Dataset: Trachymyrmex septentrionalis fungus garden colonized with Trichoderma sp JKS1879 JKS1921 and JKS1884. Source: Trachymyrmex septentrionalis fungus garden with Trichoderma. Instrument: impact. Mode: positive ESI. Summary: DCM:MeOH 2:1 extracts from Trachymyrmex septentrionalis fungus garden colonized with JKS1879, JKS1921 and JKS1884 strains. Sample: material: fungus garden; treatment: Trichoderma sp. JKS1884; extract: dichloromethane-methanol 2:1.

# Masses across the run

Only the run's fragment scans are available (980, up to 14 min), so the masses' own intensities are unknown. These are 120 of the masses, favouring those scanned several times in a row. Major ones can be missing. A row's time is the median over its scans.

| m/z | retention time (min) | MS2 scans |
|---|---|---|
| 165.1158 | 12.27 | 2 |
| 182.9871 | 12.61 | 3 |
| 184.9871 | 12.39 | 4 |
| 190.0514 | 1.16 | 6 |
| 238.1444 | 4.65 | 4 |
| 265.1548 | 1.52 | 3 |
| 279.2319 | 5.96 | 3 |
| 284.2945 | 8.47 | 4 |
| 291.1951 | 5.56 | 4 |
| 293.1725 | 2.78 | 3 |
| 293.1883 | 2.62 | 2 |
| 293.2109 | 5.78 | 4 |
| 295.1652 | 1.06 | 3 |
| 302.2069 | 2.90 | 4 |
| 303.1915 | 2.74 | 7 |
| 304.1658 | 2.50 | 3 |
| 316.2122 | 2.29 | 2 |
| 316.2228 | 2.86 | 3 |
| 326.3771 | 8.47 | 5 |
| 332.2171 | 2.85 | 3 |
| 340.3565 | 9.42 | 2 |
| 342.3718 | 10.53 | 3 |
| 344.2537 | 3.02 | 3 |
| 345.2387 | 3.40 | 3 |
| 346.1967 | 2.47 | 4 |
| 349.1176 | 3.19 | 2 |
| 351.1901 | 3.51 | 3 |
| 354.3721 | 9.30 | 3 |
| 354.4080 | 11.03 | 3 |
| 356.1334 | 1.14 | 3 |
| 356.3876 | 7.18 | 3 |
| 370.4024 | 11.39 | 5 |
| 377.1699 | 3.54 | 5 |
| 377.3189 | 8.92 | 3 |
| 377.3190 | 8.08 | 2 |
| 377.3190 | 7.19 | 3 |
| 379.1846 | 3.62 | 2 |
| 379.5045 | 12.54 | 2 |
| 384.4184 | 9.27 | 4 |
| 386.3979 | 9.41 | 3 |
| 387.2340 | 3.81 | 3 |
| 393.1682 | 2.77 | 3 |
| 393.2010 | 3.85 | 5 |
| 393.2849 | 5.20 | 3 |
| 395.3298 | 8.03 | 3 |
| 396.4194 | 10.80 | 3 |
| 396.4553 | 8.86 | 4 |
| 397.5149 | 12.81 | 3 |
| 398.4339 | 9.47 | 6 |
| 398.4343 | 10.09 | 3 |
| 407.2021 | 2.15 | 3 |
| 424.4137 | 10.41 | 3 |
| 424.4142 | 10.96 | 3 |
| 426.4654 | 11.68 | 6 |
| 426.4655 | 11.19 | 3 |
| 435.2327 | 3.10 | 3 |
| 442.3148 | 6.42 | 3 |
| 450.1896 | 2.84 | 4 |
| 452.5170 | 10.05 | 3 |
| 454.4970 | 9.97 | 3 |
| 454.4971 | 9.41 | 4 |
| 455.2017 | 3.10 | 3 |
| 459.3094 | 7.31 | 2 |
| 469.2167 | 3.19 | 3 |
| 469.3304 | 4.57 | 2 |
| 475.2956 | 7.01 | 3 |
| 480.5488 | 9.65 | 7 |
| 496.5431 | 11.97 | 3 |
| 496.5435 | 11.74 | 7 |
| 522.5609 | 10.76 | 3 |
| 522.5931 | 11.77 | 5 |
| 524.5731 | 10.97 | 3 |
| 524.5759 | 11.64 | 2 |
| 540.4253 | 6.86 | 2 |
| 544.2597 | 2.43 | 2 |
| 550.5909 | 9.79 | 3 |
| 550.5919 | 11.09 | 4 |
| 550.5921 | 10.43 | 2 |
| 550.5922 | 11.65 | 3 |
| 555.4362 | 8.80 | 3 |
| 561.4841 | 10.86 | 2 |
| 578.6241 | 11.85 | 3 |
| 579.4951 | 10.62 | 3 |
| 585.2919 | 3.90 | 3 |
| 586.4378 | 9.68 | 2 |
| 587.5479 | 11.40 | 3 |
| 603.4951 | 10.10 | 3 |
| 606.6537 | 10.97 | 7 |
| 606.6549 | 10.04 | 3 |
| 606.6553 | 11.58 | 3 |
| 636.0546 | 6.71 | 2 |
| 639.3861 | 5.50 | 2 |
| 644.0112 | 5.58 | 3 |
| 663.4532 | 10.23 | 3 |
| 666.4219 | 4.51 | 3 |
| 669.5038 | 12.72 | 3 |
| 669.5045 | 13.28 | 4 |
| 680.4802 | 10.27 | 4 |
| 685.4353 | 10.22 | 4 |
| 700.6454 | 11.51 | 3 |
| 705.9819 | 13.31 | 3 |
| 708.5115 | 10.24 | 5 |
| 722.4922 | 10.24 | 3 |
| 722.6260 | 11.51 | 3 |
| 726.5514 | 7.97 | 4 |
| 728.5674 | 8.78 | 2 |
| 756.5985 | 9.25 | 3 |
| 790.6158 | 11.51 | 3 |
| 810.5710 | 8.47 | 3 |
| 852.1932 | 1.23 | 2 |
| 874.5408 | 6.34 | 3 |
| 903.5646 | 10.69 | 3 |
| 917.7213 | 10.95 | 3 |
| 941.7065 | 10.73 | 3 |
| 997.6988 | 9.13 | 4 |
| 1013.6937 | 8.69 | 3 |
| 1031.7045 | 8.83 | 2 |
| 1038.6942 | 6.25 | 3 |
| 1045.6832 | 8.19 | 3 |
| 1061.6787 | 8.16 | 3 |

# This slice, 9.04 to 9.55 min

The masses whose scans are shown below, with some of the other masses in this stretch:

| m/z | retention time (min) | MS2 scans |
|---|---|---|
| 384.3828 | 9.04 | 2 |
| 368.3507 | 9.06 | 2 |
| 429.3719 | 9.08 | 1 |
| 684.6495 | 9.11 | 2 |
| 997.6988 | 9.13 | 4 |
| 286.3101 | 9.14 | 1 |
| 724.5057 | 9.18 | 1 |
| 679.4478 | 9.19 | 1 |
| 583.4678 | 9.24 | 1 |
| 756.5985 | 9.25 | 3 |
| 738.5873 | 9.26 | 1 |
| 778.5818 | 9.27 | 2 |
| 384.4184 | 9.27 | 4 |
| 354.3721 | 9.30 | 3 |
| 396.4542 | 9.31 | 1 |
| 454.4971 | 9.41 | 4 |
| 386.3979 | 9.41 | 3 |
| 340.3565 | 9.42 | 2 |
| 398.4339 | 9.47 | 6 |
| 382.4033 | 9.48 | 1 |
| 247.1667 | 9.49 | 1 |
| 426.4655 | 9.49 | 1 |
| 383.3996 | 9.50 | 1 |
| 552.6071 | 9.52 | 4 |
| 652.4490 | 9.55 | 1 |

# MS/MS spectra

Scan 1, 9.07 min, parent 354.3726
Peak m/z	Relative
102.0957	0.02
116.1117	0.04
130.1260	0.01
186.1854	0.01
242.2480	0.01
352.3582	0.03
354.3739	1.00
Tentative composition C23H48NO+.

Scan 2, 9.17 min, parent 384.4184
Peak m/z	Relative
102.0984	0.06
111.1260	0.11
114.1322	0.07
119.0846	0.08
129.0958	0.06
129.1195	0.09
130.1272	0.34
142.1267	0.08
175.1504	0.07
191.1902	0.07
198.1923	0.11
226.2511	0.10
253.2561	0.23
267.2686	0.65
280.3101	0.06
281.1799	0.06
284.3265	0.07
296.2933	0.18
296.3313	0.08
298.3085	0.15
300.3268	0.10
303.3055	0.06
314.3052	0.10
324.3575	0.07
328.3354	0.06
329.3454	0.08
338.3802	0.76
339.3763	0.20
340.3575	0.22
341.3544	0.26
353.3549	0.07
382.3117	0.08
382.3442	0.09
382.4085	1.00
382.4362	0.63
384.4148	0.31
Tentative composition C25H54NO+. Much of the strong signal is not assigned to this ion.

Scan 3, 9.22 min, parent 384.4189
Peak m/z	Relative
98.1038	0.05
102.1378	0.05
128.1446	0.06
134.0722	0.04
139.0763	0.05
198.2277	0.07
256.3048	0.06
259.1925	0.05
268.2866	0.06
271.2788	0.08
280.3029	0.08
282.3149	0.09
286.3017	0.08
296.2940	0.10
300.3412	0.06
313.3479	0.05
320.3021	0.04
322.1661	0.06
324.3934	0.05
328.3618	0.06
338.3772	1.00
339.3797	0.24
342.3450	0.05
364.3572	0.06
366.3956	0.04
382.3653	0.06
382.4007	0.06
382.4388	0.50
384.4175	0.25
Tentative composition C25H54NO+.

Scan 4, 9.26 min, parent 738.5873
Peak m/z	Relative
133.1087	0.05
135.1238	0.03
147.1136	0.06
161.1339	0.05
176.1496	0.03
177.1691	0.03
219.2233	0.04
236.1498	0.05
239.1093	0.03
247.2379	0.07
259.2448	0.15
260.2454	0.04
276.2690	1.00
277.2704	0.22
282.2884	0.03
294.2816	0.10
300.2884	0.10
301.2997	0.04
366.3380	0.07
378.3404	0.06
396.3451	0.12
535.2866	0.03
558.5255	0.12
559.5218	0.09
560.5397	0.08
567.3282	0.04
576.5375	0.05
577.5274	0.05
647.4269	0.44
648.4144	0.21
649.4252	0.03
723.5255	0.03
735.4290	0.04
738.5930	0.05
Composition C43H80NO8+; not identified further. Likely class: Sphingolipids. This scan alone may not settle the call.
Fragment ions:
- m/z 738.5930 C43H80NO8+ (precursor)
- m/z 576.5375 C37H70NO3+
- m/z 560.5397 C37H70NO2+
- m/z 558.5255 C37H68NO2+
- m/z 378.3404 C24H44NO2+
- m/z 366.3380 C23H44NO2+
- m/z 294.2816 C19H36NO+
- m/z 276.2690 C19H34N+
- m/z 259.2448 C19H31+
- m/z 236.1498 C10H22NO5+
- m/z 161.1339 C12H17+

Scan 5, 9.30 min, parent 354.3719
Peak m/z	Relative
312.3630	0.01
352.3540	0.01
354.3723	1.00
Likely formula C23H47NO ([M+H]+, ion C23H48NO+).
Fragment ions:
- m/z 354.3723 C23H48NO+ (precursor)
- m/z 312.3630 C21H46N+ (loss of C2H2O)
Possible structures for C23H47NO [M+H]+ (probability):
- CCCCCCCCCCCCCCCCCCCCCNC(C)=O (in silico), p=14%
- N-icosyl-N-methylacetamide, CCCCCCCCCCCCCCCCCCCCN(C)C(C)=O, p=7%
- something else, p=79%

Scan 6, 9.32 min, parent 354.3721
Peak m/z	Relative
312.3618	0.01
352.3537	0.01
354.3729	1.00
Likely formula C23H47NO ([M+H]+, ion C23H48NO+).
Fragment ions:
- m/z 354.3729 C23H48NO+ (precursor)
- m/z 312.3618 C21H46N+ (loss of C2H2O)
Possible structures for C23H47NO [M+H]+ (probability):
- CCCCCCCCCCCCCCCCCCCCCNC(C)=O (in silico), p=14%
- N-icosyl-N-methylacetamide, CCCCCCCCCCCCCCCCCCCCN(C)C(C)=O, p=7%
- something else, p=79%

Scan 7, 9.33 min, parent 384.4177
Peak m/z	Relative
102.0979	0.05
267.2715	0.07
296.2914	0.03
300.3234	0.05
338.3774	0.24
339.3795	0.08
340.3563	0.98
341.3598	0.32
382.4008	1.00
Tentative composition C25H54NO+. This scan alone may not settle the call.

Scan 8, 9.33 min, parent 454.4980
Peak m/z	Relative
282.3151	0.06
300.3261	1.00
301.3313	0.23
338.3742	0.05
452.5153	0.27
Tentative composition C30H64NO+.
Fragment ions:
- m/z 300.3261 C19H42NO+
- m/z 282.3151 C19H40N+

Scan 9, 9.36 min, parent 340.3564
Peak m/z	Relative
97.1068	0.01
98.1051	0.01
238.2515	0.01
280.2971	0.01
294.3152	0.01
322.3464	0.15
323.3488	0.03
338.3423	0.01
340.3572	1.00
Likely formula C22H45NO ([M+H]+, ion C22H46NO+).
Fragment ions:
- m/z 340.3572 C22H46NO+ (precursor)
- m/z 322.3464 C22H44N+ (loss of H2O)
- m/z 294.3152 C20H40N+ (loss of C2H6O)
Possible structures for C22H45NO [M+H]+ (probability):
- 2-[[(Z)-icos-11-enyl]amino]ethanol, CCCCCCCCC=CCCCCCCCCCCNCCO, p=28%
- 3-(nonadec-1-enylamino)propan-1-ol, CCCCCCCCCCCCCCCCCC=CNCCCO, p=6%
- CCCCCCCCCCCCCCCCC1CCC(O)C(C)N1 (in silico), p=3%
- something else, p=63%

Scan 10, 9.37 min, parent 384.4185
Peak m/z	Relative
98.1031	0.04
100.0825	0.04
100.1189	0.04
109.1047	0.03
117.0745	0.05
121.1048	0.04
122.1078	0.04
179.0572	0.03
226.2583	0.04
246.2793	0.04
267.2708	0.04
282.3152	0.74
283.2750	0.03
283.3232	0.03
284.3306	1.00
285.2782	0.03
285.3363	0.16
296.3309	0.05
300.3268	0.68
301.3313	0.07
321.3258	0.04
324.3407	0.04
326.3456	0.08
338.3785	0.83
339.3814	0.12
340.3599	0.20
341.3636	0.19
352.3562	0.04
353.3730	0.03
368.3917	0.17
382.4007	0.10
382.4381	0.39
Tentative composition C25H54NO+.
Fragment ions:
- m/z 368.3917 C24H50NO+ (loss of CH4)
- m/z 340.3599 C22H46NO+ (loss of C3H8)
- m/z 338.3785 C23H48N+ (loss of C2H6O)
- m/z 326.3456 C21H44NO+ (loss of C4H10)
- m/z 300.3268 C19H42NO+ (loss of C6H12)
- m/z 296.3309 C20H42N+ (loss of C5H12O)
- m/z 284.3306 C19H42N+
- m/z 282.3152 C19H40N+

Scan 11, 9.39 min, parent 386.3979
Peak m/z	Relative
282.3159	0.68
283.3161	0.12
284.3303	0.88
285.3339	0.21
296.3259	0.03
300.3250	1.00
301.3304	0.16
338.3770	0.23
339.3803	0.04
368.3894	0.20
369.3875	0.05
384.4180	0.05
Tentative composition C24H52NO2+. Another ion of the same compound would help confirm this.

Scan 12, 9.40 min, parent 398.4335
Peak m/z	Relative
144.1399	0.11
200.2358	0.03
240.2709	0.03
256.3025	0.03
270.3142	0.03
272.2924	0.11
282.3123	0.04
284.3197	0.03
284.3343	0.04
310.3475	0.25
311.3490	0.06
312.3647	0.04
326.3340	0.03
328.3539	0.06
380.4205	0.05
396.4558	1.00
Tentative composition C26H56NO+. Much of the strong signal is not assigned to this ion.

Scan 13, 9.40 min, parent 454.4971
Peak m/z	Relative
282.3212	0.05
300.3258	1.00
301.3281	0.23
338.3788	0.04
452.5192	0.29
Tentative composition C30H64NO+.
Fragment ions:
- m/z 338.3788 C23H48N+
- m/z 300.3258 C19H42NO+

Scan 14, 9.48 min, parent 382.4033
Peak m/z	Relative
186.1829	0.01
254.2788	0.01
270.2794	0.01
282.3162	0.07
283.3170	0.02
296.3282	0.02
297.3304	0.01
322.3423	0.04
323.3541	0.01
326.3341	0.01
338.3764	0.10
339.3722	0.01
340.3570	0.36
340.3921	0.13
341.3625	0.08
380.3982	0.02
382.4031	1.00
Composition C25H52NO+; not identified further. This scan alone may not settle the call.
Fragment ions:
- m/z 382.4031 C25H52NO+ (precursor)
- m/z 340.3570 C22H46NO+ (loss of C3H6)
- m/z 282.3162 C19H40N+

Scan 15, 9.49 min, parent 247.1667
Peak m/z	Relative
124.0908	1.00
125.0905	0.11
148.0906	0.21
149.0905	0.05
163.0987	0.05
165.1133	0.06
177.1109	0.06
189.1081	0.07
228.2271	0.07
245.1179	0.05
Tentative composition C12H19N6+. The call may need more than this one scan. Much of the strong signal is not assigned to this ion.

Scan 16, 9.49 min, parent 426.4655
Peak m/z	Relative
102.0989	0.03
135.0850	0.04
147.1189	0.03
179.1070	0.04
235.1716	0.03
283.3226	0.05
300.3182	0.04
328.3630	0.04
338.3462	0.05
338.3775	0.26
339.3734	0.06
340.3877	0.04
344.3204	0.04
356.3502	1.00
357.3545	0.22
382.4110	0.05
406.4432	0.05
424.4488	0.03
Tentative composition C28H60NO+. This scan alone may not settle the call. Much of the strong signal is not assigned to this ion.

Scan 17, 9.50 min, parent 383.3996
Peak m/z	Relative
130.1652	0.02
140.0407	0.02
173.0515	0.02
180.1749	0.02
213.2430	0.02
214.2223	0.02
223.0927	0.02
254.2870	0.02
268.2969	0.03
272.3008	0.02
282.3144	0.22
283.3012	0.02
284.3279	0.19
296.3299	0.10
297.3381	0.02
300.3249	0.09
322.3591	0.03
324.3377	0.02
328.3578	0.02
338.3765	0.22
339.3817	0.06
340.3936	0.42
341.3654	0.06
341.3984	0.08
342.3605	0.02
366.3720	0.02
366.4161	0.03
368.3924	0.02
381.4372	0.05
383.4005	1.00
Tentative composition C24H51N2O+. This scan alone may not settle the call.

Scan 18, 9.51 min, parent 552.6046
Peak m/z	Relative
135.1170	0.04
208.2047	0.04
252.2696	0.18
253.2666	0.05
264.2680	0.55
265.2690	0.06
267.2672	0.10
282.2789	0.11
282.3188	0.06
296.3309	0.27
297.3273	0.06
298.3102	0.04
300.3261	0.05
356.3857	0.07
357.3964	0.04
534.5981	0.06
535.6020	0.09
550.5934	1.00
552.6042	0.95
Ranked ion formulas (unconfirmed): C37H78NO+ 0.54. Top candidate: [M+H]+ of C37H77NO. Under C37H78NO+: assigned product ions: 534.5981 C37H76N+, 300.3261 C19H42NO+, 296.3309 C20H42N+, 282.3188 C19H40N+, 252.2696 C17H34N+.

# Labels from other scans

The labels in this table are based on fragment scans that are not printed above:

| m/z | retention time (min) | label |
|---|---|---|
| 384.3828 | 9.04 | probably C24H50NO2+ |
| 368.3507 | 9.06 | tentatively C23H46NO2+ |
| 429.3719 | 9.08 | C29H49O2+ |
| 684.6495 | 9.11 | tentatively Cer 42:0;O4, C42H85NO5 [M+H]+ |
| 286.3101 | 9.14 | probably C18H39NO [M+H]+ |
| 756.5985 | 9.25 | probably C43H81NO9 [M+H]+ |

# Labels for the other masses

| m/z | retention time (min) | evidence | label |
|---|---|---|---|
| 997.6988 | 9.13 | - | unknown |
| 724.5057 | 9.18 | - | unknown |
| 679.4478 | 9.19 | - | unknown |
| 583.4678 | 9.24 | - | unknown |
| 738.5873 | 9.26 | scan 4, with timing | probably [M+H-H2O]+ of the molecule that gives 756.5985 (C43H81NO9) |
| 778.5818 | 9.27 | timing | probably [M+Na]+ of the molecule that gives 756.5985 (C43H81NO9) |
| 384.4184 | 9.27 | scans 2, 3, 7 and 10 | tentatively C25H54NO+ (the spectrum may be mixed) |
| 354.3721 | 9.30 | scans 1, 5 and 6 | probably C23H47NO [M+H]+ |
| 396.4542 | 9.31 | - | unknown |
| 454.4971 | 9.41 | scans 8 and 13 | tentatively C30H64NO+ |
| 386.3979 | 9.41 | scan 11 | tentatively C24H52NO2+ |
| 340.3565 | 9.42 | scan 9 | probably C22H45NO [M+H]+ |
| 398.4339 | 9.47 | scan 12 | tentatively C26H56NO+ (the spectrum may be mixed) |
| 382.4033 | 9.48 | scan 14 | probably C25H52NO+ |
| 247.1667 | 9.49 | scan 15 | tentatively C12H19N6+ (the spectrum may be mixed) |
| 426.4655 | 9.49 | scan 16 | tentatively C28H60NO+ (the spectrum may be mixed) |
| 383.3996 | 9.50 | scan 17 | tentatively C24H51N2O+ |
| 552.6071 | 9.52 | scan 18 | unknown |
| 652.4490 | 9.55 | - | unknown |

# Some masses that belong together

- At 9.25 min, 3 masses probably come from one molecule, C43H81NO9: 756.5985 [M+H]+, 778.5818 [M+Na]+ and 738.5873 [M+H-H2O]+.